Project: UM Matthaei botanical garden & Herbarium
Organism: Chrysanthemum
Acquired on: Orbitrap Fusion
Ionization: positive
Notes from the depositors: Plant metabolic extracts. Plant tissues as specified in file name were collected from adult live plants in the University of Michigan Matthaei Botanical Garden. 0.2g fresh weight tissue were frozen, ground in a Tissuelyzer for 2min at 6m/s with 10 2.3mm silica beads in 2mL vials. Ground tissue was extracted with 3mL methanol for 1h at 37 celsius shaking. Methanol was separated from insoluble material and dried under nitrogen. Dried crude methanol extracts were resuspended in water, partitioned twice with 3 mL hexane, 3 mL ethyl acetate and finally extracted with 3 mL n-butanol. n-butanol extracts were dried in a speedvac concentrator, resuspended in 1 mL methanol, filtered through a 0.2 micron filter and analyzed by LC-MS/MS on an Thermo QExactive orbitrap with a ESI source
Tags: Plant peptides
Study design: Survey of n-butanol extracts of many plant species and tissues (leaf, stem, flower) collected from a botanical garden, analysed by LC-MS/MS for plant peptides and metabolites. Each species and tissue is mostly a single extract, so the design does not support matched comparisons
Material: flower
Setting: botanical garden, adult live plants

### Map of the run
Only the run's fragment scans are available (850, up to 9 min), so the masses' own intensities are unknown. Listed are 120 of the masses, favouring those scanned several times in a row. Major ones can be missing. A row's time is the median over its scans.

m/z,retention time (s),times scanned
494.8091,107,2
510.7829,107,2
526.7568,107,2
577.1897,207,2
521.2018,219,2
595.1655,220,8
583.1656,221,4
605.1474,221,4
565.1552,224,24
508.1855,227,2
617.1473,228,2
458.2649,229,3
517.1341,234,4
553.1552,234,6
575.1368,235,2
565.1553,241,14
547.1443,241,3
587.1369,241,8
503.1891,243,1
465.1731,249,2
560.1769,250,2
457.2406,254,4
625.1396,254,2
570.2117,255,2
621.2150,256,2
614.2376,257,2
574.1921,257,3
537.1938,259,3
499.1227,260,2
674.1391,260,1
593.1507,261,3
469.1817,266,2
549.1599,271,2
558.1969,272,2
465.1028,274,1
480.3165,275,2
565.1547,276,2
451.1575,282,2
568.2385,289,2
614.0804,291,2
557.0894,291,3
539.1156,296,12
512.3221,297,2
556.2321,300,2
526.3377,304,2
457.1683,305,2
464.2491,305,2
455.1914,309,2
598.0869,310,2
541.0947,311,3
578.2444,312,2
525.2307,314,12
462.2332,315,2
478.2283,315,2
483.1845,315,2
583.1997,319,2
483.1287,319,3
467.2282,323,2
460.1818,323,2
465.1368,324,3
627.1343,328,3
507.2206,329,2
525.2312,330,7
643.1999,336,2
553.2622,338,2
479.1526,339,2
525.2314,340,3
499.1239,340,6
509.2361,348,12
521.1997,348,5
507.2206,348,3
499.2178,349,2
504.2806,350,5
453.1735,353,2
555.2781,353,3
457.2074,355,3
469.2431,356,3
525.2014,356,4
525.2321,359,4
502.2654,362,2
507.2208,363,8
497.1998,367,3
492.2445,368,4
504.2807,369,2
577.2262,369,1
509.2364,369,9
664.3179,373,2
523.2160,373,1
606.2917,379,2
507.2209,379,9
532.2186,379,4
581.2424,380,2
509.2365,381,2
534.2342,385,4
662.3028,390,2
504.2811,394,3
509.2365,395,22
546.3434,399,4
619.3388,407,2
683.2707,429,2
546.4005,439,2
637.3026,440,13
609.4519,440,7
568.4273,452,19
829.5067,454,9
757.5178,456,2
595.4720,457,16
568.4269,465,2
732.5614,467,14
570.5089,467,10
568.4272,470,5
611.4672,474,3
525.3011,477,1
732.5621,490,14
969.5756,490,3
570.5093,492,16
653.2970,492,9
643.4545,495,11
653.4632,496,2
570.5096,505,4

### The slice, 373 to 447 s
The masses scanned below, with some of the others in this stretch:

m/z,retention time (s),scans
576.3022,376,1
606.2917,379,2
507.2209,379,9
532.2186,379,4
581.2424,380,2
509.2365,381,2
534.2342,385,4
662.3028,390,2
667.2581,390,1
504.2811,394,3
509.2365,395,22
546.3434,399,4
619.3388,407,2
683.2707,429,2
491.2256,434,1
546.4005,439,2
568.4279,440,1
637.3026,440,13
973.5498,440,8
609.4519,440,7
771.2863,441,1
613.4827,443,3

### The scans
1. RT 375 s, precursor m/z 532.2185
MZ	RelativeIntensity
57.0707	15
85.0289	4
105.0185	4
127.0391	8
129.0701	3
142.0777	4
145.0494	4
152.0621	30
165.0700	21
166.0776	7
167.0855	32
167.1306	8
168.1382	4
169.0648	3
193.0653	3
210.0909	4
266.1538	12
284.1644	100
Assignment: Tentative composition C27H34NO10+.
Peak formulas, by exact mass: 57.0707 C4H9+ | 127.0391 C6H7O3+ | 152.0621 C12H8+• | 165.0700 C13H9+ | 167.0855 C13H11+ | 168.1382 C10H18NO+ | 266.1538 C18H20NO+ | 284.1644 C18H22NO2+

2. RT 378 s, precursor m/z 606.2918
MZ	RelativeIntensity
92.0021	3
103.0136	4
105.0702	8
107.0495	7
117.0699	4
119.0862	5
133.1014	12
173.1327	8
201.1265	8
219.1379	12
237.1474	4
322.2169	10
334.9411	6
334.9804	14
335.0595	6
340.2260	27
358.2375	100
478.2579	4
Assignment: Fragments with one fitting formula: 173.1327 C13H17+, 133.1014 C10H13+, 107.0495 C7H7O+, 105.0702 C8H9+.

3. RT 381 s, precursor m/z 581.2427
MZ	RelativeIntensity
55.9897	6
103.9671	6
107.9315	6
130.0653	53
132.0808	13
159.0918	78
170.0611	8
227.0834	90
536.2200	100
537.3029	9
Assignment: Losses from the precursor: CH3NO to 536.2200. Fragments with one fitting formula: 159.0918 C10H11N2+, 132.0808 C9H10N+, 130.0653 C9H8N+. Commonly read as 159.0918 (tryptophan immonium), 130.0653 (indole methylene), though other structures fit.

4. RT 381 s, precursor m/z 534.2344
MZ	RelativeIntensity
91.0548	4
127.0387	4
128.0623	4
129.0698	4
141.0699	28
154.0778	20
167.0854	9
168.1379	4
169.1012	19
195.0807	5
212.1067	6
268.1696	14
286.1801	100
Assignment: Tentative composition C27H36NO10+.
Peak formulas, by exact mass: 91.0548 C7H7+ | 129.0698 C10H9+ | 141.0699 C11H9+ | 154.0778 C12H10+• | 167.0854 C13H11+ | 169.1012 C13H13+ | 195.0807 C14H11O+ | 212.1067 C14H14NO+ | 268.1696 C18H22NO+ | 286.1801 C18H24NO2+

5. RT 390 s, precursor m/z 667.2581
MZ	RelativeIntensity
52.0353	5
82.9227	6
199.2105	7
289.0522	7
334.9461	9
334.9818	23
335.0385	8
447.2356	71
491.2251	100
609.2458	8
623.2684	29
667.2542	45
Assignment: Likely formula C30H44O15 ([M+Na]+, ion C30H44NaO15+). This ion alone may not settle the call.
Peak formulas, by exact mass: 289.0522 C9H14NaO9+ | 447.2356 C23H36NaO7+ | 491.2251 C24H36NaO9+ (C6H8O6 lost) | 623.2684 C29H44NaO13+ (CO2 lost) | 667.2542 C30H44NaO15+ precursor

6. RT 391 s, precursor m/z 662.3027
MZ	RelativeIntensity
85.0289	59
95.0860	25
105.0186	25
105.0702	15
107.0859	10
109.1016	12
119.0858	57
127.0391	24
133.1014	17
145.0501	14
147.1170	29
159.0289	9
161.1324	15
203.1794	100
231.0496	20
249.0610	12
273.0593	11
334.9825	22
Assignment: Comes out with scan 5, and the two masses fit one molecule, C30H44O15, as [M+Na]+ there and [M+NH4]+ here. The ion is then C30H48NO15+.
Peak formulas, by exact mass: 85.0289 C4H5O2+ | 95.0860 C7H11+ | 105.0186 C3H5O4+ | 105.0702 C8H9+ | 107.0859 C8H11+ | 109.1016 C8H13+ | 119.0858 C9H11+ | 127.0391 C6H7O3+ | 133.1014 C10H13+ | 145.0501 C6H9O4+ | 147.1170 C11H15+ | 159.0289 C6H7O5+ | 161.1324 C12H17+ | 203.1794 C15H23+ | 231.0496 C9H11O7+ | 249.0610 C9H13O8+

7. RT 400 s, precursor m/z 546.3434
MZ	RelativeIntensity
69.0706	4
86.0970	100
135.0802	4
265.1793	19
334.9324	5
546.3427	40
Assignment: Tentative composition C31H48NO7+.
Peak formulas, by exact mass: 86.0970 C5H12N+ | 135.0802 C9H11O+ | 265.1793 C16H25O3+ | 546.3427 C31H48NO7+ precursor

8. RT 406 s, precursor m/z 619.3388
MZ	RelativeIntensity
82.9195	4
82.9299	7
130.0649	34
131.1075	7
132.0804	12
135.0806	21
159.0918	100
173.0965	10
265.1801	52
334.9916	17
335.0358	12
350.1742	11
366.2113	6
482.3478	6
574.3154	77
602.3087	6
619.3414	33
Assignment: Fragments with one fitting formula: 159.0918 C10H11N2+, 135.0806 C9H11O+, 132.0804 C9H10N+, 131.1075 C7H15O2+, 130.0649 C9H8N+. Commonly read as 159.0918 (tryptophan immonium), 130.0649 (indole methylene), though other structures fit.

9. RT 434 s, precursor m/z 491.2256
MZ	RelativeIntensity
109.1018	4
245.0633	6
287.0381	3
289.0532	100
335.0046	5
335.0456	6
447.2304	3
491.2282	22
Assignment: Likely formula C24H36O9 ([M+Na]+, ion C24H36NaO9+). A better scan would help confirm this.
Peak formulas, by exact mass: 245.0633 C8H14NaO7+ | 289.0532 C9H14NaO9+ | 491.2282 C24H36NaO9+ precursor

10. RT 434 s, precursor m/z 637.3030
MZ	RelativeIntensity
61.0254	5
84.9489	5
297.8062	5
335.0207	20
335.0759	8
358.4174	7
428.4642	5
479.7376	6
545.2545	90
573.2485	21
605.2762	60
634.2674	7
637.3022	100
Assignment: Likely formula C37H40N4O6 ([M+H]+, ion C37H41N4O6+). Likely class: Tetrapyrroles and derivatives.
Peak formulas, by exact mass: 545.2545 C34H33N4O3+ (C3H8O3 lost) | 573.2485 C35H33N4O4+ | 605.2762 C36H37N4O5+ (CH4O lost) | 637.3022 C37H41N4O6+ precursor
Possible structures for C37H40N4O6 [M+H]+ (probability): C=Cc1c2[nH]c(c1C)C=C1NC(=C3c4[nH]c(c(C)c4C(=O)C3C(=O)OC)C=c3[nH]c(c(C=O)c3CC)=C2)C(CCC(=O)OCC)C1C 8% | C=Cc1c(C)c2cc3nc(c(CC(=O)OC)c4nc(cc5[nH]c(cc1[nH]2)c(C)c5CC)C(C)=C4C(=O)OC)C(CCC(=O)OC)=C3C (in silico) 8% | something else 84%

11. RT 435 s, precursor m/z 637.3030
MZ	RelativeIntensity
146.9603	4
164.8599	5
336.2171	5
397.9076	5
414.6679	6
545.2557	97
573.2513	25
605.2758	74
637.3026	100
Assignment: Likely formula C37H40N4O6 ([M+H]+, ion C37H41N4O6+). Likely class: Tetrapyrroles and derivatives.
Peak formulas, by exact mass: 336.2171 C19H30NO4+ | 545.2557 C34H33N4O3+ (C3H8O3 lost) | 573.2513 C35H33N4O4+ | 605.2758 C36H37N4O5+ (CH4O lost) | 637.3026 C37H41N4O6+ precursor
Possible structures for C37H40N4O6 [M+H]+ (probability): C=Cc1c2[nH]c(c1C)C=C1NC(=C3c4[nH]c(c(C)c4C(=O)C3C(=O)OC)C=c3[nH]c(c(C=O)c3CC)=C2)C(CCC(=O)OCC)C1C 8% | C=Cc1c(C)c2cc3nc(c(CC(=O)OC)c4nc(cc5[nH]c(cc1[nH]2)c(C)c5CC)C(C)=C4C(=O)OC)C(CCC(=O)OC)=C3C (in silico) 8% | something else 84%

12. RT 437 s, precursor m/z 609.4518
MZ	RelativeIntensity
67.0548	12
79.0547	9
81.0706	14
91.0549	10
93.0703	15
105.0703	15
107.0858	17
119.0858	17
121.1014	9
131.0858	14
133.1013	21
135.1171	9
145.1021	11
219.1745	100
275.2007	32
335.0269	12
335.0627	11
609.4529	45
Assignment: Tentative composition C39H61O5+.
Peak formulas, by exact mass: 67.0548 C5H7+ | 79.0547 C6H7+ | 81.0706 C6H9+ | 91.0549 C7H7+ | 93.0703 C7H9+ | 105.0703 C8H9+ | 107.0858 C8H11+ | 119.0858 C9H11+ | 121.1014 C9H13+ | 131.0858 C10H11+ | 133.1013 C10H13+ | 135.1171 C10H15+ | 145.1021 C11H13+ | 219.1745 C15H23O+ | 275.2007 C18H27O2+ | 609.4529 C39H61O5+ precursor

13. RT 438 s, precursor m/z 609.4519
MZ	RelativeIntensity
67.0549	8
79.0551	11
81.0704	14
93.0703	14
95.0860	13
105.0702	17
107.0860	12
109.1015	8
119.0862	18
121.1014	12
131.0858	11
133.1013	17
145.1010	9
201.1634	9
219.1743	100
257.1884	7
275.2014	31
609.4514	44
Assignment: Tentative composition C39H61O5+.
Peak formulas, by exact mass: 67.0549 C5H7+ | 79.0551 C6H7+ | 81.0704 C6H9+ | 93.0703 C7H9+ | 95.0860 C7H11+ | 105.0702 C8H9+ | 107.0860 C8H11+ | 109.1015 C8H13+ | 119.0862 C9H11+ | 121.1014 C9H13+ | 131.0858 C10H11+ | 133.1013 C10H13+ | 145.1010 C11H13+ | 201.1634 C15H21+ | 219.1743 C15H23O+ | 275.2014 C18H27O2+ | 609.4514 C39H61O5+ precursor

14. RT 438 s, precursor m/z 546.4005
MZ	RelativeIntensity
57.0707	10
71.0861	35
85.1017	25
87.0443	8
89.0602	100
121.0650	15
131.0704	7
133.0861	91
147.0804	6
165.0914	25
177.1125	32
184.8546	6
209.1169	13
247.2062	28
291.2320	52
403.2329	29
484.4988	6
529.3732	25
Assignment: [M+NH4]+ of C29H52O8; a weak lead is CCCCCCCCCc1ccc(OCCOCCOCCOCCOCCOCCOCCO)cc1 or something close to it. Likely class: Benzene and substituted derivatives.
Peak formulas, by exact mass: 57.0707 C4H9+ | 71.0861 C5H11+ | 85.1017 C6H13+ | 87.0443 C4H7O2+ | 121.0650 C8H9O+ | 131.0704 C6H11O3+ | 147.0804 C10H11O+ | 165.0914 C10H13O2+ | 209.1169 C12H17O3+ | 247.2062 C17H27O+ | 291.2320 C19H31O2+ | 403.2329 C20H35O8+ (C9H21N lost) | 529.3732 C29H53O8+ (NH3 lost)
Possible structures for C29H52O8 [M+NH4]+ (probability): CCCCCCCCCc1ccc(OCCOCCOCCOCCOCCOCCOCCO)cc1 22% | CCCCCCC(C)(C)c1ccc(OCCOCCOCCOCCOCCOCCOCCO)cc1 18% | something else 60%

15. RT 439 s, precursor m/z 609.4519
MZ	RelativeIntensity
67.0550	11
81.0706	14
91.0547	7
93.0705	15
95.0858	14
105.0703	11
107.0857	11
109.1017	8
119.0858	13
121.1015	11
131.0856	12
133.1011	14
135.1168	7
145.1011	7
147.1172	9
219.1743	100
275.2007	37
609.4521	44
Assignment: Tentative composition C39H61O5+.
Peak formulas, by exact mass: 67.0550 C5H7+ | 81.0706 C6H9+ | 91.0547 C7H7+ | 93.0705 C7H9+ | 95.0858 C7H11+ | 105.0703 C8H9+ | 107.0857 C8H11+ | 109.1017 C8H13+ | 119.0858 C9H11+ | 121.1015 C9H13+ | 131.0856 C10H11+ | 133.1011 C10H13+ | 135.1168 C10H15+ | 145.1011 C11H13+ | 147.1172 C11H15+ | 219.1743 C15H23O+ | 275.2007 C18H27O2+ | 609.4521 C39H61O5+ precursor

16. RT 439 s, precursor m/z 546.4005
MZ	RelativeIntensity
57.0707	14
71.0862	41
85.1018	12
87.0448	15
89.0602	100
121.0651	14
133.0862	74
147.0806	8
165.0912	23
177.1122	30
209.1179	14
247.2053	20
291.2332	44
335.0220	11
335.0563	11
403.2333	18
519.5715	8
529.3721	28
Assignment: [M+NH4]+ of C29H52O8; best candidate, uncertain: CCCCCCCCCc1ccc(OCCOCCOCCOCCOCCOCCOCCO)cc1. Likely class: Phenol ethers.
Peak formulas, by exact mass: 57.0707 C4H9+ | 71.0862 C5H11+ | 85.1018 C6H13+ | 87.0448 C4H7O2+ | 121.0651 C8H9O+ | 147.0806 C10H11O+ | 165.0912 C10H13O2+ | 209.1179 C12H17O3+ | 247.2053 C17H27O+ | 291.2332 C19H31O2+ | 403.2333 C20H35O8+ (C9H21N lost) | 529.3721 C29H53O8+ (NH3 lost)
Possible structures for C29H52O8 [M+NH4]+ (probability): CCCCCCCCCc1ccc(OCCOCCOCCOCCOCCOCCOCCO)cc1 54% | CCCCCCC(C)(C)c1ccc(OCCOCCOCCOCCOCCOCCOCCO)cc1 9% | CCC(C)CCC(CC)c1ccc(OCCOCCOCCOCCOCCOCCOCCO)cc1 4% | something else 33%

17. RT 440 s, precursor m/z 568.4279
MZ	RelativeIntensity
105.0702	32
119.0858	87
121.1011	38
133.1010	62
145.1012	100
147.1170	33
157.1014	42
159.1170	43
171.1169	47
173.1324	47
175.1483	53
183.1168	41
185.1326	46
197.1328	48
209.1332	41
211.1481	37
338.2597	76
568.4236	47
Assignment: Fragments with one fitting formula: 173.1324 C13H17+, 171.1169 C13H15+, 159.1170 C12H15+, 157.1014 C12H13+, 147.1170 C11H15+, 145.1012 C11H13+, 133.1010 C10H13+, 121.1011 C9H13+, 119.0858 C9H11+, 105.0702 C8H9+. Formula candidates: C36H59NO2P+, score 0.14.

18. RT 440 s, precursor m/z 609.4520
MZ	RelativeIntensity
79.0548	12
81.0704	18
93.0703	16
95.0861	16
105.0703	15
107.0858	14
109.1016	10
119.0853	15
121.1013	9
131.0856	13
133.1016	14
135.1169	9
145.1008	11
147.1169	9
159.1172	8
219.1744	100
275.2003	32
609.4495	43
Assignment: Tentative composition C39H61O5+.
Peak formulas, by exact mass: 79.0548 C6H7+ | 81.0704 C6H9+ | 93.0703 C7H9+ | 95.0861 C7H11+ | 105.0703 C8H9+ | 107.0858 C8H11+ | 109.1016 C8H13+ | 119.0853 C9H11+ | 121.1013 C9H13+ | 131.0856 C10H11+ | 133.1016 C10H13+ | 135.1169 C10H15+ | 145.1008 C11H13+ | 147.1169 C11H15+ | 159.1172 C12H15+ | 219.1744 C15H23O+ | 275.2003 C18H27O2+ | 609.4495 C39H61O5+ precursor

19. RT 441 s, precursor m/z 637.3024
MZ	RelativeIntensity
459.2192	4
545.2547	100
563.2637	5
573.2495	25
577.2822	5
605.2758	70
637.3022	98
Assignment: Likely formula C37H40N4O6 ([M+H]+, ion C37H41N4O6+). Likely class: Tetrapyrroles and derivatives.
Peak formulas, by exact mass: 545.2547 C34H33N4O3+ (C3H8O3 lost) | 563.2637 C34H35N4O4+ (C3H6O2 lost) | 573.2495 C35H33N4O4+ | 577.2822 C35H37N4O4+ (C2H4O2 lost) | 605.2758 C36H37N4O5+ (CH4O lost) | 637.3022 C37H41N4O6+ precursor
Possible structures for C37H40N4O6 [M+H]+ (probability): C=Cc1c(C)c2cc3nc(c(CC(=O)OC)c4nc(cc5[nH]c(cc1[nH]2)c(C)c5CC)C(C)=C4C(=O)OC)C(=CCC(=O)OC)C3C 13% | C=Cc1c(C)c2cc3nc(c(CCC(=O)OC)c4nc(cc5[nH]c(cc1[nH]2)c(C)c5CC)C(C)=C4C(=O)OC)C(CCC(=O)O)=C3C 3% | something else 84%

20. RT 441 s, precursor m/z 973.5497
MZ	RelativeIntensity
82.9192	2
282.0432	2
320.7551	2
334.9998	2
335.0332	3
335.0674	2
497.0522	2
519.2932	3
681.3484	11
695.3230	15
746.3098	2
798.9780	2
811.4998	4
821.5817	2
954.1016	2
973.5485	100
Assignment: Tentative composition C51H82NaO16+.
Peak formulas, by exact mass: 334.9998 C12H8NaO10+ | 695.3230 C33H52NaO14+ | 746.3098 C36H51NaO15+• | 821.5817 C47H81O11+ (C4HNaO5 lost) | 973.5485 C51H82NaO16+ precursor

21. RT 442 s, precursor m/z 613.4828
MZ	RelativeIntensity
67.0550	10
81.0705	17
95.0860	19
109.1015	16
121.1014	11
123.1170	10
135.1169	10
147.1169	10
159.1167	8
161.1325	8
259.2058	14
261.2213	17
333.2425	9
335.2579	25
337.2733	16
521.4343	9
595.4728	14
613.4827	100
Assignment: Composition C39H65O5+; not identified further. Likely class: Glycerolipids.
Peak formulas, by exact mass: 67.0550 C5H7+ | 81.0705 C6H9+ | 95.0860 C7H11+ | 109.1015 C8H13+ | 121.1014 C9H13+ | 123.1170 C9H15+ | 135.1169 C10H15+ | 147.1169 C11H15+ | 159.1167 C12H15+ | 161.1325 C12H17+ | 259.2058 C18H27O+ | 261.2213 C18H29O+ | 333.2425 C21H33O3+ | 335.2579 C21H35O3+ | 337.2733 C21H37O3+ | 521.4343 C36H57O2+ (C3H8O3 lost) | 595.4728 C39H63O4+ (H2O lost) | 613.4827 C39H65O5+ precursor

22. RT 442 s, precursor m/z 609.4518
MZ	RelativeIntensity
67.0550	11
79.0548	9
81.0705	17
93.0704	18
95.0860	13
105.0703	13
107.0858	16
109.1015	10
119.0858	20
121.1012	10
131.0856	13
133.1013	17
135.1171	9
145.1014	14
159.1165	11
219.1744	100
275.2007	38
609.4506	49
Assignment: Tentative composition C39H61O5+.
Peak formulas, by exact mass: 67.0550 C5H7+ | 79.0548 C6H7+ | 81.0705 C6H9+ | 93.0704 C7H9+ | 95.0860 C7H11+ | 105.0703 C8H9+ | 107.0858 C8H11+ | 109.1015 C8H13+ | 119.0858 C9H11+ | 121.1012 C9H13+ | 131.0856 C10H11+ | 133.1013 C10H13+ | 135.1171 C10H15+ | 145.1014 C11H13+ | 159.1165 C12H15+ | 219.1744 C15H23O+ | 275.2007 C18H27O2+ | 609.4506 C39H61O5+ precursor

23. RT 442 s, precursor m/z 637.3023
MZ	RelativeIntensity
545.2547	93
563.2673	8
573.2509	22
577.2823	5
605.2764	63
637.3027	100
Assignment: Likely formula C37H40N4O6 ([M+H]+, ion C37H41N4O6+).
Peak formulas, by exact mass: 545.2547 C34H33N4O3+ (C3H8O3 lost) | 563.2673 C34H35N4O4+ (C3H6O2 lost) | 573.2509 C35H33N4O4+ | 577.2823 C35H37N4O4+ (C2H4O2 lost) | 605.2764 C36H37N4O5+ (CH4O lost) | 637.3027 C37H41N4O6+ precursor
Possible structures for C37H40N4O6 [M+H]+ (probability): C=Cc1c(C)c2cc3nc(c(CC(=O)OC)c4nc(cc5[nH]c(cc1[nH]2)c(C)c5CC)C(C)=C4C(=O)OC)C(=CCC(=O)OC)C3C 13% | C=Cc1c(C)c2cc3nc(c(CCC(=O)OC)c4nc(cc5[nH]c(cc1[nH]2)c(C)c5CC)C(C)=C4C(=O)OC)C(CCC(=O)O)=C3C 3% | something else 84%

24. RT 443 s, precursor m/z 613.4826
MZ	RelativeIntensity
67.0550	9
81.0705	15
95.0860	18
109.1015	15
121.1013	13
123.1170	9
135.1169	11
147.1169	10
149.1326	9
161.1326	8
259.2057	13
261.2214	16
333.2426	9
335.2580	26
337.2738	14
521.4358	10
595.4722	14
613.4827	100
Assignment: Composition C39H65O5+; not identified further.
Peak formulas, by exact mass: 67.0550 C5H7+ | 81.0705 C6H9+ | 95.0860 C7H11+ | 109.1015 C8H13+ | 121.1013 C9H13+ | 123.1170 C9H15+ | 135.1169 C10H15+ | 147.1169 C11H15+ | 149.1326 C11H17+ | 161.1326 C12H17+ | 259.2057 C18H27O+ | 261.2214 C18H29O+ | 333.2426 C21H33O3+ | 335.2580 C21H35O3+ | 337.2738 C21H37O3+ | 521.4358 C36H57O2+ (C3H8O3 lost) | 595.4722 C39H63O4+ (H2O lost) | 613.4827 C39H65O5+ precursor

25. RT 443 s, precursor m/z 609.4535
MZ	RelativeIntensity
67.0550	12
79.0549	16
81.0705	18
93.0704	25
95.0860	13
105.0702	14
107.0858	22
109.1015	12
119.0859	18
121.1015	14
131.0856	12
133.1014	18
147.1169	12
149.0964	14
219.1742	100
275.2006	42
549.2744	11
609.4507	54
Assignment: Tentative composition C39H61O5+.
Peak formulas, by exact mass: 67.0550 C5H7+ | 79.0549 C6H7+ | 81.0705 C6H9+ | 93.0704 C7H9+ | 95.0860 C7H11+ | 105.0702 C8H9+ | 107.0858 C8H11+ | 109.1015 C8H13+ | 119.0859 C9H11+ | 121.1015 C9H13+ | 131.0856 C10H11+ | 133.1014 C10H13+ | 147.1169 C11H15+ | 149.0964 C10H13O+ | 219.1742 C15H23O+ | 275.2006 C18H27O2+ | 609.4507 C39H61O5+ precursor

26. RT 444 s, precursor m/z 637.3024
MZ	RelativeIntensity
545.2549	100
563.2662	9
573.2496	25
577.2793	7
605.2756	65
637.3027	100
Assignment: Likely formula C37H40N4O6 ([M+H]+, ion C37H41N4O6+). Likely class: Tetrapyrroles and derivatives.
Peak formulas, by exact mass: 545.2549 C34H33N4O3+ (C3H8O3 lost) | 563.2662 C34H35N4O4+ (C3H6O2 lost) | 573.2496 C35H33N4O4+ | 577.2793 C35H37N4O4+ (C2H4O2 lost) | 605.2756 C36H37N4O5+ (CH4O lost) | 637.3027 C37H41N4O6+ precursor
Possible structures for C37H40N4O6 [M+H]+ (probability): C=Cc1c(C)c2cc3nc(c(CC(=O)OC)c4nc(cc5[nH]c(cc1[nH]2)c(C)c5CC)C(C)=C4C(=O)OC)C(=CCC(=O)OC)C3C 13% | C=Cc1c(C)c2cc3nc(c(CCC(=O)OC)c4nc(cc5[nH]c(cc1[nH]2)c(C)c5CC)C(C)=C4C(=O)OC)C(CCC(=O)O)=C3C 3% | something else 84%

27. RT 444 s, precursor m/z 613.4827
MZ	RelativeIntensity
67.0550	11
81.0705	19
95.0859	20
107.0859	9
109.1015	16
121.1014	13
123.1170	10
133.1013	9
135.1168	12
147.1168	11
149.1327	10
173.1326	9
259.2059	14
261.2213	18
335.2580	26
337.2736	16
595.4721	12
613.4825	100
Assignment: Composition C39H65O5+; not identified further. Likely class: Glycerolipids.
Peak formulas, by exact mass: 67.0550 C5H7+ | 81.0705 C6H9+ | 95.0859 C7H11+ | 107.0859 C8H11+ | 109.1015 C8H13+ | 121.1014 C9H13+ | 123.1170 C9H15+ | 133.1013 C10H13+ | 135.1168 C10H15+ | 147.1168 C11H15+ | 149.1327 C11H17+ | 173.1326 C13H17+ | 259.2059 C18H27O+ | 261.2213 C18H29O+ | 335.2580 C21H35O3+ | 337.2736 C21H37O3+ | 595.4721 C39H63O4+ (H2O lost) | 613.4825 C39H65O5+ precursor

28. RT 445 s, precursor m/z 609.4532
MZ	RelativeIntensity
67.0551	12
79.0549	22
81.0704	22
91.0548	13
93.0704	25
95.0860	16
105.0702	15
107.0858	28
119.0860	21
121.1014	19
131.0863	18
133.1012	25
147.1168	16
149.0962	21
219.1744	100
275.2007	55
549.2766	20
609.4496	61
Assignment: Tentative composition C39H61O5+.
Peak formulas, by exact mass: 67.0551 C5H7+ | 79.0549 C6H7+ | 81.0704 C6H9+ | 91.0548 C7H7+ | 93.0704 C7H9+ | 95.0860 C7H11+ | 105.0702 C8H9+ | 107.0858 C8H11+ | 119.0860 C9H11+ | 121.1014 C9H13+ | 131.0863 C10H11+ | 133.1012 C10H13+ | 147.1168 C11H15+ | 149.0962 C10H13O+ | 219.1744 C15H23O+ | 275.2007 C18H27O2+ | 609.4496 C39H61O5+ precursor

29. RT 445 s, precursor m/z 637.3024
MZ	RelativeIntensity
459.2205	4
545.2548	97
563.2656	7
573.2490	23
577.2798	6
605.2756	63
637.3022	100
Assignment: Likely formula C37H40N4O6 ([M+H]+, ion C37H41N4O6+). Likely class: Tetrapyrroles and derivatives.
Peak formulas, by exact mass: 545.2548 C34H33N4O3+ (C3H8O3 lost) | 563.2656 C34H35N4O4+ (C3H6O2 lost) | 573.2490 C35H33N4O4+ | 577.2798 C35H37N4O4+ (C2H4O2 lost) | 605.2756 C36H37N4O5+ (CH4O lost) | 637.3022 C37H41N4O6+ precursor
Possible structures for C37H40N4O6 [M+H]+ (probability): C=Cc1c(C)c2cc3nc(c(CC(=O)OC)c4nc(cc5[nH]c(cc1[nH]2)c(C)c5CC)C(C)=C4C(=O)OC)C(=CCC(=O)OC)C3C 13% | C=Cc1c(C)c2cc3nc(c(CCC(=O)OC)c4nc(cc5[nH]c(cc1[nH]2)c(C)c5CC)C(C)=C4C(=O)OC)C(CCC(=O)O)=C3C 3% | something else 84%

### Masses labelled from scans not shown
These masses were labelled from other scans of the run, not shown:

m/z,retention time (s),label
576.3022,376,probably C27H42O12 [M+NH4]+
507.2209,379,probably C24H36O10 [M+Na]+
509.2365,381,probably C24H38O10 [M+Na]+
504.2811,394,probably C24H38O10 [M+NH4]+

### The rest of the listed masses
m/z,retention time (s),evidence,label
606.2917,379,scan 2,unlabelled
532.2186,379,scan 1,tentatively C27H34NO10+
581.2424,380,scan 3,unlabelled
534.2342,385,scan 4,tentatively C27H36NO10+
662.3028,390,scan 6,probably C30H44O15 [M+NH4]+
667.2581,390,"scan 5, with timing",probably [M+Na]+ of the molecule that gives 662.3028 (C30H44O15)
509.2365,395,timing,probably [M+Na]+ of the molecule that gives 504.2811 (C24H38O10)
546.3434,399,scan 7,tentatively C31H48NO7+
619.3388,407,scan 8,unlabelled
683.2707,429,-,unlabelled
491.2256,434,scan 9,probably C24H36O9 [M+Na]+
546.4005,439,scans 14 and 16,"tentatively CCCCCCCCCc1ccc(OCCOCCOCCOCCOCCOCCOCCO)cc1 or an isomer, C29H52O8 [M+NH4]+, usually a lab contaminant"
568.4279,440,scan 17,unlabelled
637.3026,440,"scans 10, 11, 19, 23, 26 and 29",probably C37H40N4O6 [M+H]+
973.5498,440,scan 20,tentatively C51H82NaO16+
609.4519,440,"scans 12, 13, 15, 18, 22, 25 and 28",tentatively C39H61O5+
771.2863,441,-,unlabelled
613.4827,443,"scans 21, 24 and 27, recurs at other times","C39H65O5+ (perhaps background, or a peak's tail)"

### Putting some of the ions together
- At 390 s, 2 masses probably come from one molecule, C30H44O15: 662.3028 [M+NH4]+ and 667.2581 [M+Na]+.
- At 394 s, 2 masses probably come from one molecule, C24H38O10: 504.2811 [M+NH4]+ and 509.2365 [M+Na]+.